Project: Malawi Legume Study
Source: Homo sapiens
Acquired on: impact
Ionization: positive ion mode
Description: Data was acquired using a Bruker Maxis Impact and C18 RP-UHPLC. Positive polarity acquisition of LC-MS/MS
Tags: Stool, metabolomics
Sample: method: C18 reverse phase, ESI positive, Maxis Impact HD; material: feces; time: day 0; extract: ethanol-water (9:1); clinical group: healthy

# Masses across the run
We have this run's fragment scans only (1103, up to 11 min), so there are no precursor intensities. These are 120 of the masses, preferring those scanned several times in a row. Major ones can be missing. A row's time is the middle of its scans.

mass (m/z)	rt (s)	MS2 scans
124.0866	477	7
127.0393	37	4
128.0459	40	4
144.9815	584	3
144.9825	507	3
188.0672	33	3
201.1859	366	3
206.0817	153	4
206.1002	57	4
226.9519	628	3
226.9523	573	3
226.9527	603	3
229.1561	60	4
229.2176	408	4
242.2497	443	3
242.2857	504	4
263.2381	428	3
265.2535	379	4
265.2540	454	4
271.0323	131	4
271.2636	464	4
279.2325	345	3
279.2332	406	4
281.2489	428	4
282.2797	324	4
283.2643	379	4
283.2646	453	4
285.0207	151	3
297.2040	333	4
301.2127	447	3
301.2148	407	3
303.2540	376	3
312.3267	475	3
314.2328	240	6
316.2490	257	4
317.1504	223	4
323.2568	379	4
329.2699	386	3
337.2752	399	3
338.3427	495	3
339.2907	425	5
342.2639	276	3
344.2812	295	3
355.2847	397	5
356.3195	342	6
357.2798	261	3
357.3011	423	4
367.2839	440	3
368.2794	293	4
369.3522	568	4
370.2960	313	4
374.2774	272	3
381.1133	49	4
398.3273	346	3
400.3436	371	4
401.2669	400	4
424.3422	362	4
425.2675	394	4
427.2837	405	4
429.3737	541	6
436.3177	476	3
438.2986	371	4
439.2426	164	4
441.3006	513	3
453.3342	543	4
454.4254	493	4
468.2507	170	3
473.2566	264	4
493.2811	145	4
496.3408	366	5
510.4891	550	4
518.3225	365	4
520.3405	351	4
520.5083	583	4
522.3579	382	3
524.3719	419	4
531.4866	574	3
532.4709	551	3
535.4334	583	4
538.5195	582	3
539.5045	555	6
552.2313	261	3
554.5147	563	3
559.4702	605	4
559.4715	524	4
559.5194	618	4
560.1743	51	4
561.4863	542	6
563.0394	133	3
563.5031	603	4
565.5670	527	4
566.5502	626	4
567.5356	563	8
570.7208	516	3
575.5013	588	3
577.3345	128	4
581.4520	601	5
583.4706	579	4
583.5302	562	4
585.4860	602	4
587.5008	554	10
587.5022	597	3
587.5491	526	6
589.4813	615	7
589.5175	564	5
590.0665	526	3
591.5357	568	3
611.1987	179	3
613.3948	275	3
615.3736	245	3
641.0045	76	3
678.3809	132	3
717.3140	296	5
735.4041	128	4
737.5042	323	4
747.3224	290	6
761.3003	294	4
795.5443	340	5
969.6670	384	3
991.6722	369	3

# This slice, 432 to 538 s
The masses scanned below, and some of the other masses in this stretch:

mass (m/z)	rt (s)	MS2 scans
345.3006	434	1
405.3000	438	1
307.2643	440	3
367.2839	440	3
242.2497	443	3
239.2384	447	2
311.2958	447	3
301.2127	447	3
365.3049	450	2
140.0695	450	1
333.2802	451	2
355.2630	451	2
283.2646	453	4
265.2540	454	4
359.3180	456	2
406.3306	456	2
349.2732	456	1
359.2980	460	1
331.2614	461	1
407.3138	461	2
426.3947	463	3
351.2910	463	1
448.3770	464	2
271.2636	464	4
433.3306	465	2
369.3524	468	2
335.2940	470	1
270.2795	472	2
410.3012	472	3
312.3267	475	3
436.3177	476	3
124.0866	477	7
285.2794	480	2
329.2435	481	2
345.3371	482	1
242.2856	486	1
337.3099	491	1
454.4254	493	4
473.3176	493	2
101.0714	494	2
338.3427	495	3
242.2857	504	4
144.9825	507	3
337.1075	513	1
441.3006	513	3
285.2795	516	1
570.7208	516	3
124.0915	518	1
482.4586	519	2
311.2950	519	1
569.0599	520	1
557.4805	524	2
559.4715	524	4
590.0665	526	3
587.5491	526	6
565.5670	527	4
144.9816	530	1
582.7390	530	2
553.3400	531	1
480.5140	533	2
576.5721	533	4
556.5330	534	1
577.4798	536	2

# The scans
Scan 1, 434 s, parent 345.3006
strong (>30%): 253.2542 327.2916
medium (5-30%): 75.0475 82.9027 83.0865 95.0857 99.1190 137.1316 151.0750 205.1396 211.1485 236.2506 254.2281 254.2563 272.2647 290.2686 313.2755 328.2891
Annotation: A weak lead: MG 17:0, C20H40O4, [M+H]+.
Fragment ions: 83.0865 = C6H11+ | 95.0857 = C7H11+ | 253.2542 = C17H33O+ (C3H8O3 lost) | 313.2755 = C19H37O3+ (CH4O lost) | 327.2916 = C20H39O3+ (H2O lost)

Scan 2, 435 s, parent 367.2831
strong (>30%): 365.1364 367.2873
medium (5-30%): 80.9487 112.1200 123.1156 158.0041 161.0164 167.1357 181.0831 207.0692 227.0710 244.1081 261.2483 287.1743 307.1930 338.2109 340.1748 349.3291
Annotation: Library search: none. No formula scored well.

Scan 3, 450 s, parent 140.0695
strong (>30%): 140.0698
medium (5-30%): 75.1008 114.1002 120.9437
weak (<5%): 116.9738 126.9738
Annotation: Best ion formula, uncertain: C5H11NNaO2+. This scan alone may not settle the call.

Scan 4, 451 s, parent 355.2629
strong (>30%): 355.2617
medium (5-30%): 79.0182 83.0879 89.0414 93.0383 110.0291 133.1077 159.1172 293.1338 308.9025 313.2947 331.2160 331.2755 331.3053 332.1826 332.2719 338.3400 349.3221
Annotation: Best ion formula, uncertain: C22H36NaO2+. This ion alone may not settle the call.

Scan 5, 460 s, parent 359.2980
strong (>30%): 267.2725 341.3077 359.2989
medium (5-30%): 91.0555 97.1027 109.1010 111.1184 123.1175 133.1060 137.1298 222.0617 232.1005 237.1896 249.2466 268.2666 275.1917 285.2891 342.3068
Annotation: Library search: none. No formula scored well. Low-mass fragments fit 123.1175 C9H15+, 109.1010 C8H13+, 97.1027 C7H13+, 91.0555 C7H7+.

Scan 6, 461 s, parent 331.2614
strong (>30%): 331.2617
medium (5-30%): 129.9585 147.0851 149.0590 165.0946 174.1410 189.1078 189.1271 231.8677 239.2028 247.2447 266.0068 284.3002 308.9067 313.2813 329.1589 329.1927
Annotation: The ion is C20H36NaO2+. This ion alone may not settle the call.

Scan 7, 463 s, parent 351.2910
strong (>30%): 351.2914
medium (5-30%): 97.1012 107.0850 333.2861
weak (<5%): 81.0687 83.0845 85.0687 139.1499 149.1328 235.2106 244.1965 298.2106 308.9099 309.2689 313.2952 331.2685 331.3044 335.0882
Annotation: Best ion formula, uncertain: C22H39O3+.

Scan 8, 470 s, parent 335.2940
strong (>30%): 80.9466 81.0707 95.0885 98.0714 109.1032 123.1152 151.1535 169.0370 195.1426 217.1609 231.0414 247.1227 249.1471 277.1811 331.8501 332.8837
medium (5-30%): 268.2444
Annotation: Best ion formula, uncertain: C22H39O2+. This scan alone may not settle the call. Some main peaks are unassigned, so the spectrum may be mixed.

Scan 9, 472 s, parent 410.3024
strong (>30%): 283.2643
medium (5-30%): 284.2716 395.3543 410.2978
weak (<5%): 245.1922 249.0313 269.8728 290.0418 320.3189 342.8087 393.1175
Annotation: Best ion formula, uncertain: C22H40N3O4+.
Fragment ions: 245.1922 = C17H25O+ | 283.2643 = C18H35O2+ | 284.2716 = C16H34N3O+

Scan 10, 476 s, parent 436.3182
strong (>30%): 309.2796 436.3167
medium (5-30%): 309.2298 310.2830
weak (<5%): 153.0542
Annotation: Best ion formula, uncertain: C24H42N3O4+.
Fragment ions: 309.2796 = C20H37O2+ | 436.3167 = precursor
Candidates for C24H41N3O4 [M+H]+, with the chance of each: 13% CCCCCCCCC=CCCCCCCCC(=O)OCCn1cc([N+](=O)[O-])nc1C (in silico) | 87% something else

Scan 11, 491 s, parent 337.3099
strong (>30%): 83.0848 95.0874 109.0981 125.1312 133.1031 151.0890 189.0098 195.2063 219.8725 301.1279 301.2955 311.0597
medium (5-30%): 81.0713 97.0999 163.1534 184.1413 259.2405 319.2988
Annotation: Ion C22H41O2+, likely [M+H]+ of C22H40O2; structure open.

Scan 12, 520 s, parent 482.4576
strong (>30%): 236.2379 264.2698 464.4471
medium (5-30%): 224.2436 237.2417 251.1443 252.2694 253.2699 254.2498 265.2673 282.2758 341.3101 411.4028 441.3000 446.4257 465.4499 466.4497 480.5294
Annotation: Best ion formula, uncertain: C30H60NO3+. This ion alone may not settle the call.
Fragment ions: 236.2379 = C16H30N+ | 252.2694 = C17H34N+ | 254.2498 = C16H32NO+ | 264.2698 = C18H34N+ | 411.4028 = C30H51+ | 464.4471 = C30H58NO2+ (H2O lost)

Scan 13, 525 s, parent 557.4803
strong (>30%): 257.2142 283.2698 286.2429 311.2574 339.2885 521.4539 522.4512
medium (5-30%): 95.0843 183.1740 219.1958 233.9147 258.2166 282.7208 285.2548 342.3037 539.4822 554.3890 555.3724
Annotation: Best ion formula, uncertain: C33H65O6+. Some main peaks are unassigned, so the spectrum may be mixed.

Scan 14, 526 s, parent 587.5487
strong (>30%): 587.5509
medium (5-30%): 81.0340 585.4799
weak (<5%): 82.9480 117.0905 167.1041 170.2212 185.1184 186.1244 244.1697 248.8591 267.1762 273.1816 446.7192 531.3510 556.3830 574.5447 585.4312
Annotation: Best ion formula, uncertain: C36H72N2NaO2+. This ion alone may not settle the call.

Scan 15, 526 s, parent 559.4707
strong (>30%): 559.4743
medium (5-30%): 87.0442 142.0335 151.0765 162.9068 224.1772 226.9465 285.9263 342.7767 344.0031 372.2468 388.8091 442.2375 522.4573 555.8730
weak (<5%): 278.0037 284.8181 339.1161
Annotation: Best ion formula, uncertain: C36H63O4+. This scan alone may not settle the call.

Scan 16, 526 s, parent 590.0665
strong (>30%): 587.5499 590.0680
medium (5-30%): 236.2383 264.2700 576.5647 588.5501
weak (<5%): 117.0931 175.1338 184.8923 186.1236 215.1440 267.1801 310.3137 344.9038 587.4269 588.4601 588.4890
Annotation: Reads as inorganic or metal-containing ion.

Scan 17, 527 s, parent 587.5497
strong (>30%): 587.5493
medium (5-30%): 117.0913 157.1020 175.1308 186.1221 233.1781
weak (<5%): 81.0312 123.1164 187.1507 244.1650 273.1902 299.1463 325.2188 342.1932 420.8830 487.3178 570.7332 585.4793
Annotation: Best ion formula, uncertain: C36H72N2NaO2+. This ion alone may not settle the call.

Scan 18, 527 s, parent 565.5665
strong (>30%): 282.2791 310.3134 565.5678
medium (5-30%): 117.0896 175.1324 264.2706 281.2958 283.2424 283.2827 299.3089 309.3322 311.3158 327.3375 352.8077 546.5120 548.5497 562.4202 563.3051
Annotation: Likely N-[2-(hexadecanoylamino)ethyl]octadecanamide, CCCCCCCCCCCCCCCCCC(=O)NCCNC(=O)CCCCCCCCCCCCCCC or a close isomer (C36H72N2O2, [M+H]+).
Fragment ions: 264.2706 = C18H34N+ | 281.2958 = C18H37N2+ | 282.2791 = C18H36NO+ | 283.2424 = C21H31+ | 299.3089 = C18H39N2O+ | 310.3134 = C20H40NO+ | 327.3375 = C20H43N2O+ | 565.5678 = precursor

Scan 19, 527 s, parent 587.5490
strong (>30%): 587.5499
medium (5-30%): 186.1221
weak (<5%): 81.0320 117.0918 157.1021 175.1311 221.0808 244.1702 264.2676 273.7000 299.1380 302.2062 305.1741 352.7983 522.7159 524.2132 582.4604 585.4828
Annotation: Elutes with scan 18, and together they fit one molecule, C36H72N2O2, as [M+H]+ there and [M+Na]+ here. The ion is then C36H72N2NaO2+.

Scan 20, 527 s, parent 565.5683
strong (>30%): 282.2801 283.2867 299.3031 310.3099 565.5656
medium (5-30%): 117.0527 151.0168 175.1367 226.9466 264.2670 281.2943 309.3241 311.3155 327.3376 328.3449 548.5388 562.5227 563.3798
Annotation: Ion C36H73N2O2+, likely [M+H]+ of C36H72N2O2; structure open.
Fragment ions: 281.2943 = C18H37N2+ | 282.2801 = C18H36NO+ | 310.3099 = C20H40NO+ | 327.3376 = C20H43N2O+ | 548.5388 = C36H70NO2+ (NH3 lost) | 565.5656 = precursor
Candidates for C36H72N2O2 [M+H]+, with the chance of each: 32% N-[2-(hexadecanoylamino)ethyl]octadecanamide, CCCCCCCCCCCCCCCCCC(=O)NCCNC(=O)CCCCCCCCCCCCCCC | 7% N-[4-(hexadecanoylamino)butyl]hexadecanamide, CCCCCCCCCCCCCCCC(=O)NCCCCNC(=O)CCCCCCCCCCCCCCC | 3% 2-[2-(octadecanoylamino)ethyl]hexadecanamide, CCCCCCCCCCCCCCCCCC(=O)NCCC(CCCCCCCCCCCCCC)C(N)=O | 58% something else

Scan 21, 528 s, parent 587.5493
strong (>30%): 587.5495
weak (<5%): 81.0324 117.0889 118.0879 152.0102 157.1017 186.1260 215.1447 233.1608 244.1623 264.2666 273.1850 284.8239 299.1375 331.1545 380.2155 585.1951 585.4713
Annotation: Appears at about the same time as scan 18, and the two masses fit one molecule, C36H72N2O2, as [M+H]+ there and [M+Na]+ here. That would make the ion C36H72N2NaO2+.

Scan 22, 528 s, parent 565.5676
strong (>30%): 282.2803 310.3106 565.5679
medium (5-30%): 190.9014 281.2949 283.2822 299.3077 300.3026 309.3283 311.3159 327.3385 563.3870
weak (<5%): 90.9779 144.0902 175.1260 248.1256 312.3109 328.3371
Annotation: Likely N-[2-(hexadecanoylamino)ethyl]octadecanamide, CCCCCCCCCCCCCCCCCC(=O)NCCNC(=O)CCCCCCCCCCCCCCC or a close isomer (C36H72N2O2, [M+H]+).
Fragment ions: 281.2949 = C18H37N2+ | 282.2803 = C18H36NO+ | 299.3077 = C18H39N2O+ | 309.3283 = C20H41N2+ | 310.3106 = C20H40NO+ | 327.3385 = C20H43N2O+ | 565.5679 = precursor

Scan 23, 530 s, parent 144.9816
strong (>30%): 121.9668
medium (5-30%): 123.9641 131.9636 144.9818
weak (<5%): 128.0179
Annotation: Reads as inorganic or metal-containing ion.

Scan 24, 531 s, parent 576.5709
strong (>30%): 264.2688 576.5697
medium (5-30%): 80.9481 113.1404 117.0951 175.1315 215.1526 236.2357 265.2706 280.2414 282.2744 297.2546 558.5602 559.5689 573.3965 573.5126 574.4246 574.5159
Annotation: Best ion formula, uncertain: C38H74NO2+.

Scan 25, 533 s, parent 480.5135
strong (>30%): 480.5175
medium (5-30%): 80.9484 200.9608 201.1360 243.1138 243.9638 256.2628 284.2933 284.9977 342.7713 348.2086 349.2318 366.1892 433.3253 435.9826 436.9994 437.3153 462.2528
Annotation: Best ion formula, uncertain: C32H66NO+. This scan alone may not settle the call.

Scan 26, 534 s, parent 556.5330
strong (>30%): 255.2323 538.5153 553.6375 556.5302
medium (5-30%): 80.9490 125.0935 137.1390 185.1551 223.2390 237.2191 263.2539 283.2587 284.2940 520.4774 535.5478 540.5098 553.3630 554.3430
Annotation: Best ion formula, uncertain: C34H70NO4+.

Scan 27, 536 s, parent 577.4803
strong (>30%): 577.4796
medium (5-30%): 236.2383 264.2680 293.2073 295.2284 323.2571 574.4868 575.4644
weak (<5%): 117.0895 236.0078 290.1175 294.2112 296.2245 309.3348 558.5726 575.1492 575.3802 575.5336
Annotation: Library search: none. Ranked ion formulas (unconfirmed): C31H65N2O7+ 0.25.

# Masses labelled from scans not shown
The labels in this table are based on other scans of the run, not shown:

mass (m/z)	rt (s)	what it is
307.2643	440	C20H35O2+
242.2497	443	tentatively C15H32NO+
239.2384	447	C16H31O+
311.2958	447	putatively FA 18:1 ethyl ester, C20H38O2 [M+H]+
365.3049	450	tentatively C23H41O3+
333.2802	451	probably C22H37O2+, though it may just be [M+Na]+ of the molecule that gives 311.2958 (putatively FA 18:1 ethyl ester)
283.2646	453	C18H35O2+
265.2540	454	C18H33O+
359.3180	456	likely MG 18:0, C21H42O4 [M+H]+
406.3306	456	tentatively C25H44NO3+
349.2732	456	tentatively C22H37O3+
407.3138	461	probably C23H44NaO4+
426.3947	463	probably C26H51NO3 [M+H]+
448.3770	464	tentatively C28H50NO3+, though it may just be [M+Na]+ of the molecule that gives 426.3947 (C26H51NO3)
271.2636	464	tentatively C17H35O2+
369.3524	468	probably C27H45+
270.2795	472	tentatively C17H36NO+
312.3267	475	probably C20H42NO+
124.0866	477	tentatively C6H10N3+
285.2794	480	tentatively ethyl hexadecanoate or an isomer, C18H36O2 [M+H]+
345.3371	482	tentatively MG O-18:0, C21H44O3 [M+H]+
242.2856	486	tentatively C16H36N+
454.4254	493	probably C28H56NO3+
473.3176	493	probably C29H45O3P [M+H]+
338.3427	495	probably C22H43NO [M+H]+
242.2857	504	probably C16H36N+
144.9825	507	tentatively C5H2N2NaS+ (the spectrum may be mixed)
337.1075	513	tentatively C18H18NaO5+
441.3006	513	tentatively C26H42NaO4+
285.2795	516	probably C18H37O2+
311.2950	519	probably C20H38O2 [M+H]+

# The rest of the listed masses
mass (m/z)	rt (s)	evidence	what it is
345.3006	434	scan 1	tentatively MG 17:0, C20H40O4 [M+H]+
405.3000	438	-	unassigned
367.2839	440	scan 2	unassigned
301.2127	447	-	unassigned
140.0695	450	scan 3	tentatively C5H11NNaO2+
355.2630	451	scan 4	tentatively C22H36NaO2+
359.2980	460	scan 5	unassigned
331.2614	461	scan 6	probably C20H36NaO2+
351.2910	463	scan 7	tentatively C22H39O3+
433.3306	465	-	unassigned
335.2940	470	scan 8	tentatively C22H39O2+ (the spectrum may be mixed)
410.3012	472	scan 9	tentatively C22H40N3O4+
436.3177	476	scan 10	tentatively C24H42N3O4+
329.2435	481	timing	probably [M+2Na-H]+ of the molecule that gives 285.2794 (tentatively ethyl hexadecanoate or an isomer)
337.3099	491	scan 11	probably C22H40O2 [M+H]+
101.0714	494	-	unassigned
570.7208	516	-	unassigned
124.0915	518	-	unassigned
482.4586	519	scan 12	tentatively C30H60NO3+
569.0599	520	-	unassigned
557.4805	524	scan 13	tentatively C33H65O6+ (the spectrum may be mixed)
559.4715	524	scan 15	tentatively C36H63O4+
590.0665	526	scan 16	probably an inorganic or metal-containing ion
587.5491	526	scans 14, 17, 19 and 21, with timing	probably [M+Na]+ of the molecule that gives 565.5670 (likely N-[2-(hexadecanoylamino)ethyl]octadecanamide or an isomer), usually a lab contaminant
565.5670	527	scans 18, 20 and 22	likely N-[2-(hexadecanoylamino)ethyl]octadecanamide or an isomer, C36H72N2O2 [M+H]+, usually a lab contaminant
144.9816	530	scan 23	probably an inorganic or metal-containing ion
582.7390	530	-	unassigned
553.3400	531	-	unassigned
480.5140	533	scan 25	tentatively C32H66NO+
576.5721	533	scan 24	tentatively C38H74NO2+
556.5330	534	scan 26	tentatively C34H70NO4+
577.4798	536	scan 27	unassigned

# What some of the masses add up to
- At 480 s, 2 masses probably come from one molecule, tentatively ethyl hexadecanoate or an isomer (C18H36O2): 285.2794 [M+H]+ and 329.2435 [M+2Na-H]+.
- At 527 s, 2 masses probably come from one molecule, likely N-[2-(hexadecanoylamino)ethyl]octadecanamide or an isomer (C36H72N2O2), usually a lab contaminant: 565.5670 [M+H]+ and 587.5491 [M+Na]+.